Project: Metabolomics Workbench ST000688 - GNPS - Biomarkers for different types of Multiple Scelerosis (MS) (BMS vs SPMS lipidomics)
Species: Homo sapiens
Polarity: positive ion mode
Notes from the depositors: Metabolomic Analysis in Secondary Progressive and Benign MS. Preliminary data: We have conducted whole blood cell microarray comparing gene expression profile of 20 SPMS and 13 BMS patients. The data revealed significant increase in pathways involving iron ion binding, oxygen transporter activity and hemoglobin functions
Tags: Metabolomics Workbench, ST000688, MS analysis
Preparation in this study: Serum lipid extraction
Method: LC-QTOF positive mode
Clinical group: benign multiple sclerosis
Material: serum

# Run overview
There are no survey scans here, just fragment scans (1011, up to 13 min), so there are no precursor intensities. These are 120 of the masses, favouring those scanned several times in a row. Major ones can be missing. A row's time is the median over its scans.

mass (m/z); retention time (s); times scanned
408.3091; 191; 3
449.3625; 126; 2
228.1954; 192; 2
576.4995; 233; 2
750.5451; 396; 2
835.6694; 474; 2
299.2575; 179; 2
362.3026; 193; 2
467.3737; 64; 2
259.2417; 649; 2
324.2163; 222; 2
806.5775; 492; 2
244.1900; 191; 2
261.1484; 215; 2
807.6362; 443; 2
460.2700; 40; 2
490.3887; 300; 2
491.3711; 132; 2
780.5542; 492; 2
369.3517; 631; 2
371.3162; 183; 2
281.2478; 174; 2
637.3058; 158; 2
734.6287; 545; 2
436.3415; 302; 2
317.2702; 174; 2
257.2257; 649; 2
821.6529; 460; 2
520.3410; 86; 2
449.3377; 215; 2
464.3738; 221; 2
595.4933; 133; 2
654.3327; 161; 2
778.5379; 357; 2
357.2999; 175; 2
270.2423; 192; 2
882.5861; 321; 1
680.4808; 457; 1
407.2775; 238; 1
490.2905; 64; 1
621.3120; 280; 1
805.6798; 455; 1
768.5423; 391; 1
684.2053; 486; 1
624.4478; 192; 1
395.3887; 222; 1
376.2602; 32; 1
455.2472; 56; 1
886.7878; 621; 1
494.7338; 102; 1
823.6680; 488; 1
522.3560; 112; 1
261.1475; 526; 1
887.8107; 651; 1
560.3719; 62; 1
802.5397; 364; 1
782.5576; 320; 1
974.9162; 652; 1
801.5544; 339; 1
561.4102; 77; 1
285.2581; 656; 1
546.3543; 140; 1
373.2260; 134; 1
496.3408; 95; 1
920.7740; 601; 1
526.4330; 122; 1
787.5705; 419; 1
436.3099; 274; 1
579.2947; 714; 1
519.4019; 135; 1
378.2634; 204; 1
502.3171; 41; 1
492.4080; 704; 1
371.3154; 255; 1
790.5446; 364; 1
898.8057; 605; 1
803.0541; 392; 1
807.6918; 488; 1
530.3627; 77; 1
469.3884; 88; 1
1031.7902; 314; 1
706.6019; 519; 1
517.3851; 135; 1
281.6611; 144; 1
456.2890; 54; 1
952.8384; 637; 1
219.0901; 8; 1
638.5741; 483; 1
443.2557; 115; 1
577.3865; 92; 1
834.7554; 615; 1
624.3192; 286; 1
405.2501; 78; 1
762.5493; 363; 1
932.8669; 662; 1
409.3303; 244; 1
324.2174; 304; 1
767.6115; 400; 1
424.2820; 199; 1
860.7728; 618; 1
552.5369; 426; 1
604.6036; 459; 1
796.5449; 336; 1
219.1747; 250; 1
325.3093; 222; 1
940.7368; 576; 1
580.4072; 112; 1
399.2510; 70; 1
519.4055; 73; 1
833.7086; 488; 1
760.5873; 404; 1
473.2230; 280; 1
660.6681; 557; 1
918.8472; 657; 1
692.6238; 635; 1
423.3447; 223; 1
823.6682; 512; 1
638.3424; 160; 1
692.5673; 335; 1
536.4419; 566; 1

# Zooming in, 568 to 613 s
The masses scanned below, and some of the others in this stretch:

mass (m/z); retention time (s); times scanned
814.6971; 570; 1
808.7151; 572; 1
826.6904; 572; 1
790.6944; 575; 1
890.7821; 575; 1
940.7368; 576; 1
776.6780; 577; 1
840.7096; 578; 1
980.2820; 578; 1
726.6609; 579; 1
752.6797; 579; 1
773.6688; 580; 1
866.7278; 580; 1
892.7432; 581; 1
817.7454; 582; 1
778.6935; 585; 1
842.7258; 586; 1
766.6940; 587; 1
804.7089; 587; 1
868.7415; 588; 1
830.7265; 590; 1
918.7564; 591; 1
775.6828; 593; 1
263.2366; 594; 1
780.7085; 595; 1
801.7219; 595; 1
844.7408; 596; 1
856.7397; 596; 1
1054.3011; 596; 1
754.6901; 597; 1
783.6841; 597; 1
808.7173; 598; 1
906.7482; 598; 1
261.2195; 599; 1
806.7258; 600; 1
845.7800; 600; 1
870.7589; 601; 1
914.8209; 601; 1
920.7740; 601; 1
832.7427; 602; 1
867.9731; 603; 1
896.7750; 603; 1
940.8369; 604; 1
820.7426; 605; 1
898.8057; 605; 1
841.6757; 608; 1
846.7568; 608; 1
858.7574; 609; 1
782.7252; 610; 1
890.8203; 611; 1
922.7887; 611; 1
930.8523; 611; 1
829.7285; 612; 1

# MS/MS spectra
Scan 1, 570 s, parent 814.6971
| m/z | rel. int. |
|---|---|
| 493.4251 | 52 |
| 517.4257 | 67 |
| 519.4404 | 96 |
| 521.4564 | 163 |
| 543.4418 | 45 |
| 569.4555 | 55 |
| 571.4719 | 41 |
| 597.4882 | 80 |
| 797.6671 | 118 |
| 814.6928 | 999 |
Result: [M+NH4]+ of TG 48:5, C51H88O6 (rule-based lipid annotation).
Peak formulas, by exact mass:
  493.4251 = C31H57O4+
  517.4257 = C33H57O4+
  519.4404 = C33H59O4+
  521.4564 = C33H61O4+
  543.4418 = C35H59O4+
  569.4555 = C37H61O4+
  571.4719 = C37H63O4+
  597.4882 = C39H65O4+
  797.6671 = C51H89O6+ (loss of NH3)
  814.6928 = C51H92NO6+ (precursor)

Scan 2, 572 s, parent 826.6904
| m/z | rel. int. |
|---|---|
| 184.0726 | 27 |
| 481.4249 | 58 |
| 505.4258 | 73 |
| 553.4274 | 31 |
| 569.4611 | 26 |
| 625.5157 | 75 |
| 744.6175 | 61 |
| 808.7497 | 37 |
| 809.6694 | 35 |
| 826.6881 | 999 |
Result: Formula only (level 4): ion C52H92NO6+; adduct uncertain.
Peak formulas, by exact mass:
  481.4249 = C30H57O4+
  505.4258 = C32H57O4+
  553.4274 = C36H57O4+
  625.5157 = C41H69O4+
  826.6881 = C52H92NO6+ (precursor)

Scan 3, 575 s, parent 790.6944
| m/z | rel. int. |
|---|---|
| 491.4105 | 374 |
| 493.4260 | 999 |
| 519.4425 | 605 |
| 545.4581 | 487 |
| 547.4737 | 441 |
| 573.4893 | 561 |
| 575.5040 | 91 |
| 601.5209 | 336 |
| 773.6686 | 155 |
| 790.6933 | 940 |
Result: [M+NH4]+ of TG 46:3, C49H88O6 (rule-based lipid annotation). Sum composition; the individual chains are not resolved.
Peak formulas, by exact mass:
  491.4105 = C31H55O4+
  493.4260 = C31H57O4+
  519.4425 = C33H59O4+
  545.4581 = C35H61O4+
  547.4737 = C35H63O4+
  573.4893 = C37H65O4+
  575.5040 = C37H67O4+
  601.5209 = C39H69O4+
  773.6686 = C49H89O6+ (loss of NH3)
  790.6933 = C49H92NO6+ (precursor)

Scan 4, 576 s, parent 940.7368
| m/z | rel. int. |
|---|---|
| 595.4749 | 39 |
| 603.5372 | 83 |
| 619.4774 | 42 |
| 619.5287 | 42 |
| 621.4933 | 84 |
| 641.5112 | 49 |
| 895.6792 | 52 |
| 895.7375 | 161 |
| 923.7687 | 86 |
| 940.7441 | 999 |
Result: Precursor ion composition C61H98NO6+; no structure assigned.
Peak formulas, by exact mass:
  619.5287 = C39H71O5+
  621.4933 = C37H67NO6+•
  641.5112 = C41H69O5+
  895.6792 = C59H91O6+ (loss of C2H7N)
  895.7375 = C60H97NO4+•
  940.7441 = C61H98NO6+ (precursor)

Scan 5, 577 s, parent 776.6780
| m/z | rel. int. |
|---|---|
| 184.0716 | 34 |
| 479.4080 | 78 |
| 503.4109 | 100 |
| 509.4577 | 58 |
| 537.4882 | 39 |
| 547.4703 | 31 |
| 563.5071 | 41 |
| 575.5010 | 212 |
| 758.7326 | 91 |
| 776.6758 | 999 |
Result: Level 3: TG 45:3 | C48H86O6 | [M+NH4]+. Sum composition; the individual chains are not resolved.
Peak formulas, by exact mass:
  479.4080 = C30H55O4+
  503.4109 = C32H55O4+
  509.4577 = C32H61O4+
  537.4882 = C34H65O4+
  547.4703 = C35H63O4+
  575.5010 = C37H67O4+
  776.6758 = C48H90NO6+ (precursor)

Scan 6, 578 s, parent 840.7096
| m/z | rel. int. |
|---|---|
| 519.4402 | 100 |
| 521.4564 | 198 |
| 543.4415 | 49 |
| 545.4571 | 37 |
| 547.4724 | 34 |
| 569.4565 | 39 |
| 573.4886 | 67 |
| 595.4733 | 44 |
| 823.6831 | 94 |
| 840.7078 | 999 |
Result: [M+NH4]+ of TG 50:6, C53H90O6 (rule-based lipid annotation). Sum composition; the individual chains are not resolved.
Peak formulas, by exact mass:
  519.4402 = C33H59O4+
  521.4564 = C33H61O4+
  543.4415 = C35H59O4+
  545.4571 = C35H61O4+
  547.4724 = C35H63O4+
  569.4565 = C37H61O4+
  573.4886 = C37H65O4+
  595.4733 = C39H63O4+
  823.6831 = C53H91O6+ (loss of NH3)
  840.7078 = C53H94NO6+ (precursor)

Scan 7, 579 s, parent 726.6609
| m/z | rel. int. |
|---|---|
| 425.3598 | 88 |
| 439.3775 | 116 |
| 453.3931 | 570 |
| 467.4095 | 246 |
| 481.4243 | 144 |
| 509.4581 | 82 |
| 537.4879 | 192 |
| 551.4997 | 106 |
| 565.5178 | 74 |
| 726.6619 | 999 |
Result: Lipid: TG 41:0 (C44H84O6, [M+NH4]+).
Peak formulas, by exact mass:
  425.3598 = C26H49O4+
  439.3775 = C27H51O4+
  453.3931 = C28H53O4+
  467.4095 = C29H55O4+
  481.4243 = C30H57O4+
  509.4581 = C32H61O4+
  537.4879 = C34H65O4+
  551.4997 = C35H67O4+
  565.5178 = C36H69O4+
  726.6619 = C44H88NO6+ (precursor)

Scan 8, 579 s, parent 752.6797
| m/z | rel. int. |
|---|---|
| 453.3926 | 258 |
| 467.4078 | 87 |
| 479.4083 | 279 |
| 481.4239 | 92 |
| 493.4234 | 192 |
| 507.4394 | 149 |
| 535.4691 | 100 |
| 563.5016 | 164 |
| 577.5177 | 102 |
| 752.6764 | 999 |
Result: Lipid: TG 43:1 (C46H86O6, [M+NH4]+). Sum composition; the individual chains are not resolved.
Peak formulas, by exact mass:
  453.3926 = C28H53O4+
  467.4078 = C29H55O4+
  479.4083 = C30H55O4+
  481.4239 = C30H57O4+
  493.4234 = C31H57O4+
  507.4394 = C32H59O4+
  535.4691 = C34H63O4+
  563.5016 = C36H67O4+
  577.5177 = C37H69O4+
  752.6764 = C46H90NO6+ (precursor)

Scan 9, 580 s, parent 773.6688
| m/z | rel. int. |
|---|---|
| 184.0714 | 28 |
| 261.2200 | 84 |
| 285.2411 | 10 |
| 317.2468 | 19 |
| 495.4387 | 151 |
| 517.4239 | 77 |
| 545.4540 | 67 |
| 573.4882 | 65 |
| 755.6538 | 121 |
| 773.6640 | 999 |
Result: Appears at about the same time as scan 3, and the two masses fit one molecule, C49H88O6, as [M+NH4]+ there and [M+H]+ here. So this ion is probably C49H89O6+.
Peak formulas, by exact mass:
  261.2200 = C18H29O+
  285.2411 = C17H33O3+
  317.2468 = C21H33O2+
  495.4387 = C31H59O4+
  517.4239 = C33H57O4+
  545.4540 = C35H61O4+
  573.4882 = C37H65O4+
  755.6538 = C49H87O5+ (loss of H2O)
  773.6640 = C49H89O6+ (precursor)

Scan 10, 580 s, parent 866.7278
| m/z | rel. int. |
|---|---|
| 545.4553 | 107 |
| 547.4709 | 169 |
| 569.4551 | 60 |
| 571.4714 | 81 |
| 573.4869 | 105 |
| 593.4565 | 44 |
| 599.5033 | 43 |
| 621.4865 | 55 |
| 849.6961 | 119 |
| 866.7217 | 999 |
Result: triacylglycerol; TG 52:7; C55H92O6; [M+NH4]+.
Peak formulas, by exact mass:
  545.4553 = C35H61O4+
  547.4709 = C35H63O4+
  569.4551 = C37H61O4+
  571.4714 = C37H63O4+
  573.4869 = C37H65O4+
  593.4565 = C39H61O4+
  599.5033 = C39H67O4+
  621.4865 = C41H65O4+
  849.6961 = C55H93O6+ (loss of NH3)
  866.7217 = C55H96NO6+ (precursor)

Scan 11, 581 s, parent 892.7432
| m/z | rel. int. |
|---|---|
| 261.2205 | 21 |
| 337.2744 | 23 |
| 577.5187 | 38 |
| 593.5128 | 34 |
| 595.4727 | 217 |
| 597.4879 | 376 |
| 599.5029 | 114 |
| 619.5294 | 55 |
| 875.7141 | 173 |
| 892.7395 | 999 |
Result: Lipid: TG 54:8 (C57H94O6, [M+NH4]+).
Peak formulas, by exact mass:
  261.2205 = C18H29O+
  337.2744 = C21H37O3+
  577.5187 = C37H69O4+
  593.5128 = C37H69O5+
  595.4727 = C39H63O4+
  597.4879 = C39H65O4+
  599.5029 = C39H67O4+
  619.5294 = C39H71O5+
  875.7141 = C57H95O6+ (loss of NH3)
  892.7395 = C57H98NO6+ (precursor)

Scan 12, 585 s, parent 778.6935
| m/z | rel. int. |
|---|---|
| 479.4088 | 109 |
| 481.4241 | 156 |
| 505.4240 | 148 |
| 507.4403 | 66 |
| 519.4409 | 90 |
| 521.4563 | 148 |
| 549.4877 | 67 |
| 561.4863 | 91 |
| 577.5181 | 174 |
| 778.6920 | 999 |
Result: Ion formula C48H92NO6+; adduct and structure open. (p = 1.00). Likely class: Glycerolipids.
Peak formulas, by exact mass:
  479.4088 = C30H55O4+
  481.4241 = C30H57O4+
  505.4240 = C32H57O4+
  507.4403 = C32H59O4+
  519.4409 = C33H59O4+
  521.4563 = C33H61O4+
  549.4877 = C35H65O4+
  561.4863 = C36H65O4+
  577.5181 = C37H69O4+
  778.6920 = C48H92NO6+ (precursor)

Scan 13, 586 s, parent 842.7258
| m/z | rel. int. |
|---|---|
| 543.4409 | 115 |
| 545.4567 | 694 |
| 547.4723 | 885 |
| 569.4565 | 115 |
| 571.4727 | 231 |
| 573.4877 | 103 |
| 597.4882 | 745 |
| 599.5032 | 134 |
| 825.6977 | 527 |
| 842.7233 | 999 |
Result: triacylglycerol; TG 50:5; C53H92O6; [M+NH4]+.
Peak formulas, by exact mass:
  543.4409 = C35H59O4+
  545.4567 = C35H61O4+
  547.4723 = C35H63O4+
  569.4565 = C37H61O4+
  571.4727 = C37H63O4+
  573.4877 = C37H65O4+
  597.4882 = C39H65O4+
  599.5032 = C39H67O4+
  825.6977 = C53H93O6+ (loss of NH3)
  842.7233 = C53H96NO6+ (precursor)

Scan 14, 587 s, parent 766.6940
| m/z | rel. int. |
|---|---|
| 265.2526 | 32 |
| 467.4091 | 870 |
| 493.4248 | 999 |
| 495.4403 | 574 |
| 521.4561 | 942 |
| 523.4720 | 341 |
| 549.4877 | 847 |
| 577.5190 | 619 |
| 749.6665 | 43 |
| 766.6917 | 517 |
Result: Level 3: TG 44:1 | C47H88O6 | [M+NH4]+.
Peak formulas, by exact mass:
  467.4091 = C29H55O4+
  493.4248 = C31H57O4+
  495.4403 = C31H59O4+
  521.4561 = C33H61O4+
  523.4720 = C33H63O4+
  549.4877 = C35H65O4+
  577.5190 = C37H69O4+
  749.6665 = C47H89O6+ (loss of NH3)
  766.6917 = C47H92NO6+ (precursor)

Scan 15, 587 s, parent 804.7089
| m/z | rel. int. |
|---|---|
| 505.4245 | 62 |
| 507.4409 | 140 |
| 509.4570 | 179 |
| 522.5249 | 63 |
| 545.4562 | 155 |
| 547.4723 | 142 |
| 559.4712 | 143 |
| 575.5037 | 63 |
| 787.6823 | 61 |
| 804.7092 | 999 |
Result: Ion formula C50H94NO6+; adduct and structure open. (p = 0.98). Likely class: Glycerolipids.
Peak formulas, by exact mass:
  505.4245 = C32H57O4+
  507.4409 = C32H59O4+
  509.4570 = C32H61O4+
  522.5249 = C34H68NO2+
  545.4562 = C35H61O4+
  547.4723 = C35H63O4+
  559.4712 = C36H63O4+
  575.5037 = C37H67O4+
  787.6823 = C50H91O6+ (loss of NH3)
  804.7092 = C50H94NO6+ (precursor)

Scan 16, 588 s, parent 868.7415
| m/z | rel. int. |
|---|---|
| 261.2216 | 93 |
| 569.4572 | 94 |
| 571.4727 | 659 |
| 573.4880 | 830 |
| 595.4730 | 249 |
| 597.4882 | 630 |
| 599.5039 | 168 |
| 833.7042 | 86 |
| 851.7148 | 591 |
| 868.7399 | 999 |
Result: Lipid: TG 52:6 (C55H94O6, [M+NH4]+).
Peak formulas, by exact mass:
  261.2216 = C18H29O+
  569.4572 = C37H61O4+
  571.4727 = C37H63O4+
  573.4880 = C37H65O4+
  595.4730 = C39H63O4+
  597.4882 = C39H65O4+
  599.5039 = C39H67O4+
  833.7042 = C55H93O5+ (loss of H2O + NH3)
  851.7148 = C55H95O6+ (loss of NH3)
  868.7399 = C55H98NO6+ (precursor)

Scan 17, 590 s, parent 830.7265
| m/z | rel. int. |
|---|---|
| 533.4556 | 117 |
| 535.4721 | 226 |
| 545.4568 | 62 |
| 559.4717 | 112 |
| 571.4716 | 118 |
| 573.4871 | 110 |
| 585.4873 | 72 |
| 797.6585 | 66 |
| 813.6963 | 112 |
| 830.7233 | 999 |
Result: Lipid: TG 49:4 (C52H92O6, [M+NH4]+).
Peak formulas, by exact mass:
  533.4556 = C34H61O4+
  535.4721 = C34H63O4+
  545.4568 = C35H61O4+
  559.4717 = C36H63O4+
  571.4716 = C37H63O4+
  573.4871 = C37H65O4+
  585.4873 = C38H65O4+
  813.6963 = C52H93O6+ (loss of NH3)
  830.7233 = C52H96NO6+ (precursor)

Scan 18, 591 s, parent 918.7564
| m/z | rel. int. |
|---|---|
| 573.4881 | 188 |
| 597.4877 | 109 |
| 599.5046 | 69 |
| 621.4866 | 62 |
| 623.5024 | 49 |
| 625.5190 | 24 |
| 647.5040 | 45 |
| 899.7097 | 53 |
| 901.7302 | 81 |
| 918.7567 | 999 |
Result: Ion formula C59H100NO6+; adduct and structure open. (p = 0.99). Likely class: Glycerolipids.
Peak formulas, by exact mass:
  573.4881 = C37H65O4+
  597.4877 = C39H65O4+
  621.4866 = C41H65O4+
  623.5024 = C41H67O4+
  625.5190 = C41H69O4+
  647.5040 = C43H67O4+
  901.7302 = C59H97O6+ (loss of NH3)
  918.7567 = C59H100NO6+ (precursor)

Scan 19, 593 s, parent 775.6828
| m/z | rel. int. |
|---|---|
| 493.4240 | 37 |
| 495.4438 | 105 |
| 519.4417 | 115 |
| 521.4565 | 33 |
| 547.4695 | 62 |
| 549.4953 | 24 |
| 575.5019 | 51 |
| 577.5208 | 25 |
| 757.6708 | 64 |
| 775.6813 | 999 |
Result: Likely formula C49H90O6 ([M+H]+, ion C49H91O6+). (p = 0.98). Likely class: Glycerolipids.
Peak formulas, by exact mass:
  493.4240 = C31H57O4+
  519.4417 = C33H59O4+
  521.4565 = C33H61O4+
  547.4695 = C35H63O4+
  575.5019 = C37H67O4+
  577.5208 = C37H69O4+
  757.6708 = C49H89O5+ (loss of H2O)
  775.6813 = C49H91O6+ (precursor)

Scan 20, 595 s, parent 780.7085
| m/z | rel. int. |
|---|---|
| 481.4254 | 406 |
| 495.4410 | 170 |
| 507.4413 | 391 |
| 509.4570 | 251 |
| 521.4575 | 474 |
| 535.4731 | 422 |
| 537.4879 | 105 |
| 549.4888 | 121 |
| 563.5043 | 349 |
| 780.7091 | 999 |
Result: triacylglycerol; TG 45:1; C48H90O6; [M+NH4]+.
Peak formulas, by exact mass:
  481.4254 = C30H57O4+
  495.4410 = C31H59O4+
  507.4413 = C32H59O4+
  509.4570 = C32H61O4+
  521.4575 = C33H61O4+
  535.4731 = C34H63O4+
  537.4879 = C34H65O4+
  549.4888 = C35H65O4+
  563.5043 = C36H67O4+
  780.7091 = C48H94NO6+ (precursor)

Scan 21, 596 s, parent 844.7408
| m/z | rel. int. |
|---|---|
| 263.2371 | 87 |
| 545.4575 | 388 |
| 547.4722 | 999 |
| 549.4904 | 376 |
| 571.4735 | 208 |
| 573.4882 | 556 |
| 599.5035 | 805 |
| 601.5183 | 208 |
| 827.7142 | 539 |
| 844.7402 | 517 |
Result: triacylglycerol; TG 50:4; C53H94O6; [M+NH4]+. Only the total of carbons and double bonds is known.
Peak formulas, by exact mass:
  263.2371 = C18H31O+
  545.4575 = C35H61O4+
  547.4722 = C35H63O4+
  571.4735 = C37H63O4+
  573.4882 = C37H65O4+
  599.5035 = C39H67O4+
  601.5183 = C39H69O4+
  827.7142 = C53H95O6+ (loss of NH3)
  844.7402 = C53H98NO6+ (precursor)

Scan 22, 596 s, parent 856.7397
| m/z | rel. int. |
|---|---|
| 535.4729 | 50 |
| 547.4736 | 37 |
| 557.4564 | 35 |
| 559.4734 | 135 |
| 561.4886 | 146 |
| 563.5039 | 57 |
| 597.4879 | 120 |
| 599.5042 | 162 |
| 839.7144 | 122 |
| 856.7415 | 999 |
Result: Ion formula C54H98NO6+; adduct and structure open. (p = 1.00). Likely class: Glycerolipids.
Peak formulas, by exact mass:
  547.4736 = C35H63O4+
  557.4564 = C36H61O4+
  559.4734 = C36H63O4+
  561.4886 = C36H65O4+
  563.5039 = C36H67O4+
  597.4879 = C39H65O4+
  599.5042 = C39H67O4+
  839.7144 = C54H95O6+ (loss of NH3)
  856.7415 = C54H98NO6+ (precursor)

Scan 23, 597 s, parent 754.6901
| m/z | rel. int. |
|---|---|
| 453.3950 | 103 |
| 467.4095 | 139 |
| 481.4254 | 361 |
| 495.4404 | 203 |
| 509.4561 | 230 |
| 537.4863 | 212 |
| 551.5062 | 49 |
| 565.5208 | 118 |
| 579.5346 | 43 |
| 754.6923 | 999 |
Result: Lipid: TG 43:0 (C46H88O6, [M+NH4]+).
Peak formulas, by exact mass:
  453.3950 = C28H53O4+
  467.4095 = C29H55O4+
  481.4254 = C30H57O4+
  495.4404 = C31H59O4+
  509.4561 = C32H61O4+
  537.4863 = C34H65O4+
  565.5208 = C36H69O4+
  579.5346 = C37H71O4+
  754.6923 = C46H92NO6+ (precursor)

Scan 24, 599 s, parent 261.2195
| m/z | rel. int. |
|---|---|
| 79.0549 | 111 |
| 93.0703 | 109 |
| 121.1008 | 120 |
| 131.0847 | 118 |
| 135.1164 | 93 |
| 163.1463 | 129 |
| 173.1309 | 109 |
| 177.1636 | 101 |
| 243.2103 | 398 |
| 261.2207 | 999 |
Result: Ion formula C18H29O+; adduct and structure open. (p = 1.00).
Peak formulas, by exact mass:
  79.0549 = C6H7+
  93.0703 = C7H9+
  121.1008 = C9H13+
  131.0847 = C10H11+
  135.1164 = C10H15+
  173.1309 = C13H17+ (loss of C5H12O)
  177.1636 = C13H21+ (loss of C5H8O)
  243.2103 = C18H27+ (loss of H2O)
  261.2207 = C18H29O+ (precursor)

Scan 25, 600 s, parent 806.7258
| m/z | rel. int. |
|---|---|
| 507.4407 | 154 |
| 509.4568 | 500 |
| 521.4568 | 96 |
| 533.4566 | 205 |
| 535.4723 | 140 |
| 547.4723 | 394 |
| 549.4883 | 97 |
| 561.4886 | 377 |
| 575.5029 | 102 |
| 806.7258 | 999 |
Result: Level 3: TG 47:2 | C50H92O6 | [M+NH4]+.
Peak formulas, by exact mass:
  507.4407 = C32H59O4+
  509.4568 = C32H61O4+
  521.4568 = C33H61O4+
  533.4566 = C34H61O4+
  535.4723 = C34H63O4+
  547.4723 = C35H63O4+
  549.4883 = C35H65O4+
  561.4886 = C36H65O4+
  575.5029 = C37H67O4+
  806.7258 = C50H96NO6+ (precursor)

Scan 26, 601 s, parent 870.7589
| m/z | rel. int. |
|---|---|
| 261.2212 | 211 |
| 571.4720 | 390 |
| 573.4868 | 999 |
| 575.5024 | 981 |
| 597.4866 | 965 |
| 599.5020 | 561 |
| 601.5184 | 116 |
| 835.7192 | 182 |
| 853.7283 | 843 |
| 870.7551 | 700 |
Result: Level 3: TG 52:5 | C55H96O6 | [M+NH4]+. Sum composition; the individual chains are not resolved.
Peak formulas, by exact mass:
  261.2212 = C18H29O+
  571.4720 = C37H63O4+
  573.4868 = C37H65O4+
  575.5024 = C37H67O4+
  597.4866 = C39H65O4+
  599.5020 = C39H67O4+
  601.5184 = C39H69O4+
  835.7192 = C55H95O5+ (loss of H2O + NH3)
  853.7283 = C55H97O6+ (loss of NH3)
  870.7551 = C55H100NO6+ (precursor)

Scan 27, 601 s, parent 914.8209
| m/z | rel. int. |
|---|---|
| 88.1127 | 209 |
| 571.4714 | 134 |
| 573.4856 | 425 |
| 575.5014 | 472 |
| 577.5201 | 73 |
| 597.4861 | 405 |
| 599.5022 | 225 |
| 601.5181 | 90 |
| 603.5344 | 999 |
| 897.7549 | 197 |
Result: Ion formula C58H108NO6+; adduct and structure open. (p = 0.91). Likely class: Glycerolipids.
Peak formulas, by exact mass:
  571.4714 = C37H63O4+
  573.4856 = C37H65O4+
  575.5014 = C37H67O4+
  577.5201 = C37H69O4+
  599.5022 = C39H67O4+
  601.5181 = C39H69O4+
  603.5344 = C39H71O4+

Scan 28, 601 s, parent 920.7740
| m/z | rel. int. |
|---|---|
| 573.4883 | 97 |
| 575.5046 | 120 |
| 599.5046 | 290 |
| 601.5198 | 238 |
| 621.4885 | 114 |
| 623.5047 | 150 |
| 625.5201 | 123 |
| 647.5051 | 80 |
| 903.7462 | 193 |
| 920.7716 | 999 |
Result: Ion formula C59H102NO6+; adduct and structure open. (p = 1.00). Likely class: Glycerolipids.
Peak formulas, by exact mass:
  573.4883 = C37H65O4+
  621.4885 = C41H65O4+
  623.5047 = C41H67O4+
  625.5201 = C41H69O4+
  647.5051 = C43H67O4+
  903.7462 = C59H99O6+ (loss of NH3)
  920.7716 = C59H102NO6+ (precursor)

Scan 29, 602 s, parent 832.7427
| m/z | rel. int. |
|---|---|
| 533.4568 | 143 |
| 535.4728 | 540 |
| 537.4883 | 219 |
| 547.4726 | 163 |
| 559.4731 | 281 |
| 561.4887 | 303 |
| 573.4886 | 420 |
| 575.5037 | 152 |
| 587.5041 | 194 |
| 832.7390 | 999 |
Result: Lipid: TG 49:3 (C52H94O6, [M+NH4]+).
Peak formulas, by exact mass:
  533.4568 = C34H61O4+
  535.4728 = C34H63O4+
  537.4883 = C34H65O4+
  547.4726 = C35H63O4+
  559.4731 = C36H63O4+
  561.4887 = C36H65O4+
  573.4886 = C37H65O4+
  575.5037 = C37H67O4+
  587.5041 = C38H67O4+
  832.7390 = C52H98NO6+ (precursor)

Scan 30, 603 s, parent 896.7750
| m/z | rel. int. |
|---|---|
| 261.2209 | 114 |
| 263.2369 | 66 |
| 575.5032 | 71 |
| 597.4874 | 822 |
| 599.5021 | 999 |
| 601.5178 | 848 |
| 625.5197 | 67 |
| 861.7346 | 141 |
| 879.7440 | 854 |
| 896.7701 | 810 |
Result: Lipid: TG 54:6 (C57H98O6, [M+NH4]+).
Peak formulas, by exact mass:
  261.2209 = C18H29O+
  263.2369 = C18H31O+
  575.5032 = C37H67O4+
  597.4874 = C39H65O4+
  599.5021 = C39H67O4+
  601.5178 = C39H69O4+
  625.5197 = C41H69O4+
  861.7346 = C57H97O5+ (loss of H2O + NH3)
  879.7440 = C57H99O6+ (loss of NH3)
  896.7701 = C57H102NO6+ (precursor)

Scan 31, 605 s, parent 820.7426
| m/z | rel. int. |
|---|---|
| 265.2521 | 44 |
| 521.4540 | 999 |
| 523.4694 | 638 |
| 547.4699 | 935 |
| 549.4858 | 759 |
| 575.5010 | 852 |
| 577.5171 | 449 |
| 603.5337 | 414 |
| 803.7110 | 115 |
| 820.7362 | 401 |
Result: triacylglycerol; TG 48:2; C51H94O6; [M+NH4]+.
Peak formulas, by exact mass:
  265.2521 = C18H33O+
  521.4540 = C33H61O4+
  523.4694 = C33H63O4+
  547.4699 = C35H63O4+
  549.4858 = C35H65O4+
  575.5010 = C37H67O4+
  577.5171 = C37H69O4+
  603.5337 = C39H71O4+
  803.7110 = C51H95O6+ (loss of NH3)
  820.7362 = C51H98NO6+ (precursor)

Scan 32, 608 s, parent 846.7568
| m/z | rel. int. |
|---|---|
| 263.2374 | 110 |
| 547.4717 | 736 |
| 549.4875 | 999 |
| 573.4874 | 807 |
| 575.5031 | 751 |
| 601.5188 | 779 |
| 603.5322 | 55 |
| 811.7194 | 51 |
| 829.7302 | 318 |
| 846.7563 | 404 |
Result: Level 3: TG 50:3 | C53H96O6 | [M+NH4]+.
Peak formulas, by exact mass:
  263.2374 = C18H31O+
  547.4717 = C35H63O4+
  549.4875 = C35H65O4+
  573.4874 = C37H65O4+
  575.5031 = C37H67O4+
  601.5188 = C39H69O4+
  603.5322 = C39H71O4+
  811.7194 = C53H95O5+ (loss of H2O + NH3)
  829.7302 = C53H97O6+ (loss of NH3)
  846.7563 = C53H100NO6+ (precursor)

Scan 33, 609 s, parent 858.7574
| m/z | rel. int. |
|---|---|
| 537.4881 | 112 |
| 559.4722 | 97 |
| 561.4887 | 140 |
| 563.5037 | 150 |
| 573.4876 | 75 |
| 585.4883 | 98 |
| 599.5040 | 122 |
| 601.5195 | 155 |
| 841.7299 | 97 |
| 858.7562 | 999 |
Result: Lipid: TG 51:4 (C54H96O6, [M+NH4]+).
Peak formulas, by exact mass:
  537.4881 = C34H65O4+
  559.4722 = C36H63O4+
  561.4887 = C36H65O4+
  563.5037 = C36H67O4+
  573.4876 = C37H65O4+
  585.4883 = C38H65O4+
  599.5040 = C39H67O4+
  601.5195 = C39H69O4+
  841.7299 = C54H97O6+ (loss of NH3)
  858.7562 = C54H100NO6+ (precursor)

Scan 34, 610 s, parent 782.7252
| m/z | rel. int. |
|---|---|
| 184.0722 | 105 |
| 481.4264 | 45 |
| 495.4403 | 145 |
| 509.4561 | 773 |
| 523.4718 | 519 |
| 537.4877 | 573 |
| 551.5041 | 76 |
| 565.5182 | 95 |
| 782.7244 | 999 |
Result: [M+NH4]+ of TG 45:0, C48H92O6 (rule-based lipid annotation).
Peak formulas, by exact mass:
  481.4264 = C30H57O4+
  495.4403 = C31H59O4+
  509.4561 = C32H61O4+
  523.4718 = C33H63O4+
  537.4877 = C34H65O4+
  551.5041 = C35H67O4+
  565.5182 = C36H69O4+
  782.7244 = C48H96NO6+ (precursor)

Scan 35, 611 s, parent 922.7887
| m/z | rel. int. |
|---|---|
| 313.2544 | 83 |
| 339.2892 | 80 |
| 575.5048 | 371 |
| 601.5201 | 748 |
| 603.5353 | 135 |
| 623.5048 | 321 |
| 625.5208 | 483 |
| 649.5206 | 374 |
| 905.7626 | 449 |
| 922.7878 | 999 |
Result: Ion formula C59H104NO6+; adduct and structure open. (p = 1.00). Likely class: Glycerolipids.
Peak formulas, by exact mass:
  339.2892 = C21H39O3+
  623.5048 = C41H67O4+
  625.5208 = C41H69O4+
  649.5206 = C43H69O4+
  905.7626 = C59H101O6+ (loss of NH3)
  922.7878 = C59H104NO6+ (precursor)

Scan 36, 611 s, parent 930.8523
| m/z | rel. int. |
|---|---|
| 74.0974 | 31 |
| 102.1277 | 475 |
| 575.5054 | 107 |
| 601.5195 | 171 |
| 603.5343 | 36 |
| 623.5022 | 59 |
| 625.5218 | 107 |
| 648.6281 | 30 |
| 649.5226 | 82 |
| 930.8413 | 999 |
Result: Fragments with one fitting formula: 102.1277 C6H16N+, 74.0974 C4H12N+.

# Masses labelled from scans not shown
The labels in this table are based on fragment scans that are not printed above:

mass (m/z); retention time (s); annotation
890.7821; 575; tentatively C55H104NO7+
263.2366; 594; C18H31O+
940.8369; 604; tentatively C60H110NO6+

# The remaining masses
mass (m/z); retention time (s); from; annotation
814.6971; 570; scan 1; TG 48:5, C51H88O6 [M+NH4]+
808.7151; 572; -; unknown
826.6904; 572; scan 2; C52H92NO6+
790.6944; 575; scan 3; TG 46:3, C49H88O6 [M+NH4]+
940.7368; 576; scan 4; C61H98NO6+
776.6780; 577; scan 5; TG 45:3, C48H86O6 [M+NH4]+
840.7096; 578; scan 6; TG 50:6, C53H90O6 [M+NH4]+
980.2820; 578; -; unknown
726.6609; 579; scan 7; TG 41:0, C44H84O6 [M+NH4]+
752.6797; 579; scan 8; TG 43:1, C46H86O6 [M+NH4]+
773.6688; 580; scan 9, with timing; probably [M+H]+ of the molecule that gives 790.6944 (TG 46:3)
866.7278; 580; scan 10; TG 52:7, C55H92O6 [M+NH4]+
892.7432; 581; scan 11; TG 54:8, C57H94O6 [M+NH4]+
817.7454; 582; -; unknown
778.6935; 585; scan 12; C48H92NO6+
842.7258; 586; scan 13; TG 50:5, C53H92O6 [M+NH4]+
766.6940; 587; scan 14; TG 44:1, C47H88O6 [M+NH4]+
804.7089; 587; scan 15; C50H94NO6+
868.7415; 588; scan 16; TG 52:6, C55H94O6 [M+NH4]+
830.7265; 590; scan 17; TG 49:4, C52H92O6 [M+NH4]+
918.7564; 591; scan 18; C59H100NO6+
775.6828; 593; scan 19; probably C49H90O6 [M+H]+
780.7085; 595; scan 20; TG 45:1, C48H90O6 [M+NH4]+
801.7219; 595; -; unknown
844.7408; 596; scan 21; TG 50:4, C53H94O6 [M+NH4]+
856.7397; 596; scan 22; C54H98NO6+
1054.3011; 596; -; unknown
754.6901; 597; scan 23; TG 43:0, C46H88O6 [M+NH4]+
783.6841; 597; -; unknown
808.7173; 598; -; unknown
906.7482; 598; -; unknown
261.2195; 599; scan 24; C18H29O+
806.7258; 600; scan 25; TG 47:2, C50H92O6 [M+NH4]+
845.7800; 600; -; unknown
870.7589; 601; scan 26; TG 52:5, C55H96O6 [M+NH4]+
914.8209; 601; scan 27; C58H108NO6+
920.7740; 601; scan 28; C59H102NO6+
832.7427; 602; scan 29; TG 49:3, C52H94O6 [M+NH4]+
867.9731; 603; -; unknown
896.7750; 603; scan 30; TG 54:6, C57H98O6 [M+NH4]+
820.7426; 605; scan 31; TG 48:2, C51H94O6 [M+NH4]+
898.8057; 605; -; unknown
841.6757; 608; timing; probably [M+K]+ of the molecule that gives 820.7426 (TG 48:2)
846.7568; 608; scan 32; TG 50:3, C53H96O6 [M+NH4]+
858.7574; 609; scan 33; TG 51:4, C54H96O6 [M+NH4]+
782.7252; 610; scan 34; TG 45:0, C48H92O6 [M+NH4]+
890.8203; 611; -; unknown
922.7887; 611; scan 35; C59H104NO6+
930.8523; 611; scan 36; unknown
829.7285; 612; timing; probably [M+H]+ of the molecule that gives 846.7568 (TG 50:3)

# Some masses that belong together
- At 575 s, 2 masses probably come from one molecule, TG 46:3 (C49H88O6): 790.6944 [M+NH4]+ and 773.6688 [M+H]+.
- At 605 s, 2 masses probably come from one molecule, TG 48:2 (C51H94O6): 820.7426 [M+NH4]+ and 841.6757 [M+K]+.
- At 608 s, 2 masses probably come from one molecule, TG 50:3 (C53H96O6): 846.7568 [M+NH4]+ and 829.7285 [M+H]+.